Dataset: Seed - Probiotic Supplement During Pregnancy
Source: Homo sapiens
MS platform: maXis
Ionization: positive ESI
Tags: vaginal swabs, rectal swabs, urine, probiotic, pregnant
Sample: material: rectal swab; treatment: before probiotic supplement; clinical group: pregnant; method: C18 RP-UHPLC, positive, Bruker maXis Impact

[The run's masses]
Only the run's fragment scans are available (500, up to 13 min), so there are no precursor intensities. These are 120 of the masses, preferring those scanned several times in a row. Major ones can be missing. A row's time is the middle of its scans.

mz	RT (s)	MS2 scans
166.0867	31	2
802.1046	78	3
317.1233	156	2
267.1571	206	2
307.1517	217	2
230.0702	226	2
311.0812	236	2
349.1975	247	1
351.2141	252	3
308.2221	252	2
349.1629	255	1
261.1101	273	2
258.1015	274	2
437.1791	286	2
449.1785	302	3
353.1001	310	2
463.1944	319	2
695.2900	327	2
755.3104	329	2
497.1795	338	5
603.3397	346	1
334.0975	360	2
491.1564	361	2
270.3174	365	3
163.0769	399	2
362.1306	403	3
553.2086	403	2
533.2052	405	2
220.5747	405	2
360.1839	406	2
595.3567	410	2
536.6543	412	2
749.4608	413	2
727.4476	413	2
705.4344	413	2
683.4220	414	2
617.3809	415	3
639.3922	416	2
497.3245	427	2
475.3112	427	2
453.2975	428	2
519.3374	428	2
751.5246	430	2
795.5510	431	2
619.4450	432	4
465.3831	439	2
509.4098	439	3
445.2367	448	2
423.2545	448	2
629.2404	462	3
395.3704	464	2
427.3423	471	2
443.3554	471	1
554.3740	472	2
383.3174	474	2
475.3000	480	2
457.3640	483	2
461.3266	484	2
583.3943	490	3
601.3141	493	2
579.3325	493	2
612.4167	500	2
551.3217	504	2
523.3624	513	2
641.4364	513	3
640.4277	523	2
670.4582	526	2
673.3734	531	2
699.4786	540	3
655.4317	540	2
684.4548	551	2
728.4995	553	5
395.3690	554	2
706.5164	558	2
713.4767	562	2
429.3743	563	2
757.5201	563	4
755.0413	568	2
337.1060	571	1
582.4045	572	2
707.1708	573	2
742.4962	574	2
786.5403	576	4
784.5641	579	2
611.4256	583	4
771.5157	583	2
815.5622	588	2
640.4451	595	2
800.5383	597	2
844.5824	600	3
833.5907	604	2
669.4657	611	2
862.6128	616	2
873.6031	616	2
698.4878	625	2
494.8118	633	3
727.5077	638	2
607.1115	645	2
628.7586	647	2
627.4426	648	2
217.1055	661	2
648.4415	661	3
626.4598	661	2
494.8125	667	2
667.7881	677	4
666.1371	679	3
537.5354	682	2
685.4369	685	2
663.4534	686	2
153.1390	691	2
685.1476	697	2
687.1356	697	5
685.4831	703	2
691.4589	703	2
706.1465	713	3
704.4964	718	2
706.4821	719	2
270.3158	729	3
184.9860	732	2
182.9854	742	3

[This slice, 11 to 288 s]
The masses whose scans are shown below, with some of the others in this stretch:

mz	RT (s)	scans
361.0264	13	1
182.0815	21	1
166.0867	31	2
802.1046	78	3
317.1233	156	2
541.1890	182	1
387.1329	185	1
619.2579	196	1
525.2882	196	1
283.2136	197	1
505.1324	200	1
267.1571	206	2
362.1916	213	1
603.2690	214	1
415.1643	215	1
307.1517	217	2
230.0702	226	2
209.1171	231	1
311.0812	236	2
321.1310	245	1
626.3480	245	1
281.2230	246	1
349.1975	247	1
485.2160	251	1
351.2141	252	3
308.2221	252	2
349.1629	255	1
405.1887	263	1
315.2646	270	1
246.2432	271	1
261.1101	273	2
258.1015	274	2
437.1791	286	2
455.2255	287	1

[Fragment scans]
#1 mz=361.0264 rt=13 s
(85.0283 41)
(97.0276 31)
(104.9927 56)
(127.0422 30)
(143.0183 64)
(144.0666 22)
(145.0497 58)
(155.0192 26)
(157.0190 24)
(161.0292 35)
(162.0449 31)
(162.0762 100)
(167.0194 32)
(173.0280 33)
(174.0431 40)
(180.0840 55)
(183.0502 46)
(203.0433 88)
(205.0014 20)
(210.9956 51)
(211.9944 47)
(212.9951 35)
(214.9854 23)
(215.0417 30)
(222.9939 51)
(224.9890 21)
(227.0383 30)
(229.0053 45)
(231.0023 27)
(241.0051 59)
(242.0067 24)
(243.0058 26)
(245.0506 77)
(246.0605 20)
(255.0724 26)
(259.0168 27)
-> Tentative formulas, best first: C11H13N4O6S2+, score 0.09. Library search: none.

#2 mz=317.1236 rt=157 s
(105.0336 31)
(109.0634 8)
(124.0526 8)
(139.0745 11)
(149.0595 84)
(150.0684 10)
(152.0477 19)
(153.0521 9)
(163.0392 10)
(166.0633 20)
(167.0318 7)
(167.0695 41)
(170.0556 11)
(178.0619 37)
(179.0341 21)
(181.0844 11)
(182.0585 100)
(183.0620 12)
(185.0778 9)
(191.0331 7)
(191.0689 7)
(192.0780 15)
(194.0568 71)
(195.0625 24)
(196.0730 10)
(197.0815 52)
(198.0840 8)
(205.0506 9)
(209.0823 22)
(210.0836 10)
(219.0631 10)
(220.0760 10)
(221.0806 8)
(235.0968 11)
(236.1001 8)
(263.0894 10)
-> C14H21O8+; most likely C14H20O8 as [M+H]+. No structure assigned. A better scan would help confirm this.
Peak assignments: 263.0894 C14H15O5+ | 235.0968 C13H15O4+ | 221.0806 C12H13O4+ | 219.0631 C12H11O4+ | 209.0823 C11H13O4+ | 205.0506 C11H9O4+ | 197.0815 C10H13O4+ | 191.0689 C11H11O3+ | 181.0844 C10H13O3+ | 167.0695 C9H11O3+ | 163.0392 C9H7O3+ | 149.0595 C9H9O2+ | 139.0745 C8H11O2+ | 109.0634 C7H9O+ | 105.0336 C7H5O+

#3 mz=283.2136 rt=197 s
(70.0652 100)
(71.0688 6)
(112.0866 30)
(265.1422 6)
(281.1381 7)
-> By mass alone: 70.0652 C4H8N+. Commonly read as 70.0652 (proline immonium), though other structures fit. Tentative formulas, best first: C14H27N4O2+, score 0.22. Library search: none.

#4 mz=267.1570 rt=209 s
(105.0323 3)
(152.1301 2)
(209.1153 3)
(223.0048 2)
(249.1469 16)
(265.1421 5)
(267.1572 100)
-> Tentatively Brassylic acid, O=C(O)CCCCCCCCCCCC(=O)O or a related isomer (C13H24O4, [M+Na]+).
Structure candidates for C13H24O4 [M+Na]+, most likely first: 0.36 Brassylic acid, O=C(O)CCCCCCCCCCCC(=O)O | 0.64 not listed
Peak assignments: 267.1572 C13H24NaO4+ (precursor) | 249.1469 C13H22NaO3+

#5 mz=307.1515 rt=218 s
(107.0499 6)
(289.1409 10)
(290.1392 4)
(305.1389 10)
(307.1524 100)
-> Ion formula probably C15H24NaO5+. A better scan would help confirm this.
Peak assignments: 307.1524 C15H24NaO5+ (precursor) | 289.1409 C15H22NaO4+ | 107.0499 C7H7O+

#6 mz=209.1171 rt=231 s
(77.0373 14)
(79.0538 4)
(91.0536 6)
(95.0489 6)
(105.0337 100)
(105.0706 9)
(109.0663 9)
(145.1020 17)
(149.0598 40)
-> C12H17O3+; most likely C12H16O3 as [M+H]+. No structure assigned. Class: Benzene and substituted derivatives. A better scan would help confirm this.
Structure candidates for C12H16O3 [M+H]+, most likely first: 0.30 2-propoxyethyl benzoate, CCCOCCOC(=O)c1ccccc1 | 0.08 2-propan-2-yloxyethyl benzoate, CC(C)OCCOC(=O)c1ccccc1 | 0.62 not listed
Peak assignments: 149.0598 C9H9O2+ | 145.1020 C11H13+ | 109.0663 C7H9O+ | 105.0706 C8H9+ | 105.0337 C7H5O+ | 95.0489 C6H7O+ | 91.0536 C7H7+ | 79.0538 C6H7+ | 77.0373 C6H5+

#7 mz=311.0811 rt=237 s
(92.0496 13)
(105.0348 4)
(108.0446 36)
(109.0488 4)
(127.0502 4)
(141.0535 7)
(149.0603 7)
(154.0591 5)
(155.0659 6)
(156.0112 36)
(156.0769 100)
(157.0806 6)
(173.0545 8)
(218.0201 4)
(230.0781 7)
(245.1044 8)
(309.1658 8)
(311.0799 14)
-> [M+H]+ of C12H14N4O4S, probably Sulfadimethoxine, COc1cc(NS(=O)(=O)c2ccc(N)cc2)nc(OC)n1. Class: Benzene and substituted derivatives.
Structure candidates for C12H14N4O4S [M+H]+, most likely first: 0.77 Sulfadimethoxine, COc1cc(NS(=O)(=O)c2ccc(N)cc2)nc(OC)n1 | 0.09 sulphamoprine, COc1cc(OC)nc(NS(=O)(=O)c2ccc(N)cc2)n1 | 0.05 Sulfadoxine, COc1ncnc(NS(=O)(=O)c2ccc(N)cc2)c1OC | 0.09 not listed
Peak assignments: 311.0799 C12H15N4O4S+ (precursor) | 245.1044 C12H13N4O2+ | 173.0545 C6H9N2O4+ | 156.0769 C6H10N3O2+ (*Nc1cc(OC)nc(OC)n1) | 156.0112 C6H6NO2S+ (*S(=O)(=O)c1ccc(N)cc1) | 155.0659 C7H11N2S+ | 149.0603 C9H9O2+ | 127.0502 C5H7N2O2+ | 108.0446 C6H6NO+ | 105.0348 C7H5O+ | 92.0496 C6H6N+ (*c1ccc(N)cc1)

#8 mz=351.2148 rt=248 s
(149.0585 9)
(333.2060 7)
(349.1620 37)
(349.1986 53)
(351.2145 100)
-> C18H32NaO5+; most likely C18H32O5 as [M+Na]+. No structure assigned.

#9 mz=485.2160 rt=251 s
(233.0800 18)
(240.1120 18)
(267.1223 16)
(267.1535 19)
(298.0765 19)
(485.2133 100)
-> Ion formula probably C25H34NaO8+. Another ion of the same compound would help confirm this.

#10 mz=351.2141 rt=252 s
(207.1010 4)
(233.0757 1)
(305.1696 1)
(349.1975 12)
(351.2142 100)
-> Ion formula probably C18H32NaO5+. A better scan would help confirm this.

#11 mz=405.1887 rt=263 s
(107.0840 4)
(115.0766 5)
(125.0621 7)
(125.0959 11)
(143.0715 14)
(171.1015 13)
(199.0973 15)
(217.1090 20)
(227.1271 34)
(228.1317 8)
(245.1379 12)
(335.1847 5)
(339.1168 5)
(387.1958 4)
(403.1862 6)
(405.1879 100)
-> Tentative formulas, best first: C20H30NaO7+, score 0.27. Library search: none.

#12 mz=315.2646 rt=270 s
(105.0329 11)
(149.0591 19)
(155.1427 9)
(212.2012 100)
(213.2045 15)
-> [M+H]+ of C17H34N2O3; best candidate, uncertain: 2-[3-(decanoylamino)propyl-dimethylazaniumyl]acetate, CCCCCCCCCC(=O)NCCC[N+](C)(C)CC(=O)[O-].
Structure candidates for C17H34N2O3 [M+H]+, most likely first: 0.52 2-[3-(decanoylamino)propyl-dimethylazaniumyl]acetate, CCCCCCCCCC(=O)NCCC[N+](C)(C)CC(=O)[O-] | 0.48 not listed
Peak assignments: 212.2012 C13H26NO+ | 155.1427 C10H19O+ | 149.0591 C9H9O2+ | 105.0329 C7H5O+

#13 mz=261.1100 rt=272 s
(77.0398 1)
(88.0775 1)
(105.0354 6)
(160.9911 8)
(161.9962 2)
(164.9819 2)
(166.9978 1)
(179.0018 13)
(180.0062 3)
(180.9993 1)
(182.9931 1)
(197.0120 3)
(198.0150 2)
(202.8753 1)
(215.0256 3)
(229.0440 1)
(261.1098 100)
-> Ion formula C13H18NaO4+; adduct and structure open. Another ion of the same compound would help confirm this.

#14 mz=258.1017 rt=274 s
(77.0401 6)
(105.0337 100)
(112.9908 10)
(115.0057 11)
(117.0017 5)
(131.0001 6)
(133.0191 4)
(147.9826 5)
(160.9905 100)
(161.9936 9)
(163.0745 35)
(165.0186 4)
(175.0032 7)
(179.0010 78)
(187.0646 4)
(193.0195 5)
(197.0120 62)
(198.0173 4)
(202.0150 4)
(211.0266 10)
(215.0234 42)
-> Probably not a sample metabolite as such: calcium adduct ion, CaC10H20NO4+.

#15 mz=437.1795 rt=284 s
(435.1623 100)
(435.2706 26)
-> C20H30NaO9+; most likely C20H30O9 as [M+Na]+. No structure assigned.

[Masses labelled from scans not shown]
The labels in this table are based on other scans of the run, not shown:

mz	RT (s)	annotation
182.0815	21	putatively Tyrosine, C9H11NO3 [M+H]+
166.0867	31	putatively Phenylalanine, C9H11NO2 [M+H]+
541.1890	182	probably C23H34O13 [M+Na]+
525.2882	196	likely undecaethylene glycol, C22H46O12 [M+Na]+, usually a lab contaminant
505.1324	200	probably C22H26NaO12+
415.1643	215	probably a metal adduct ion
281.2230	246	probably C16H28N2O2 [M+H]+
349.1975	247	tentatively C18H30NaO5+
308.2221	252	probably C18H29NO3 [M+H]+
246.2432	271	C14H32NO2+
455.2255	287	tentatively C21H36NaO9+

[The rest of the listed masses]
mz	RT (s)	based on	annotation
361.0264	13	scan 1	unknown
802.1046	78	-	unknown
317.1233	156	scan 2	probably C14H20O8 [M+H]+
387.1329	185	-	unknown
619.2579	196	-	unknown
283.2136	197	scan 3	unknown
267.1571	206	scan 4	tentatively Brassylic acid or an isomer, C13H24O4 [M+Na]+, usually a lab contaminant
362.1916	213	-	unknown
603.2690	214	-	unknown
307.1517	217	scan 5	tentatively C15H24NaO5+
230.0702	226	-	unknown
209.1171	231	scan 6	probably C12H16O3 [M+H]+
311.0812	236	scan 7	likely Sulfadimethoxine, C12H14N4O4S [M+H]+, often an added standard
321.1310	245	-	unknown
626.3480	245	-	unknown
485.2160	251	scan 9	tentatively C25H34NaO8+
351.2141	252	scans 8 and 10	probably C18H32O5 [M+Na]+
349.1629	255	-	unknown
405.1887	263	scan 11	unknown
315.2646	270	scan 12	tentatively 2-[3-(decanoylamino)propyl-dimethylazaniumyl]acetate, C17H34N2O3 [M+H]+, usually a lab contaminant
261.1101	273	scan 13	probably C13H18NaO4+
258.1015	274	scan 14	probably a calcium adduct ion
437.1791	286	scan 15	probably C20H30O9 [M+Na]+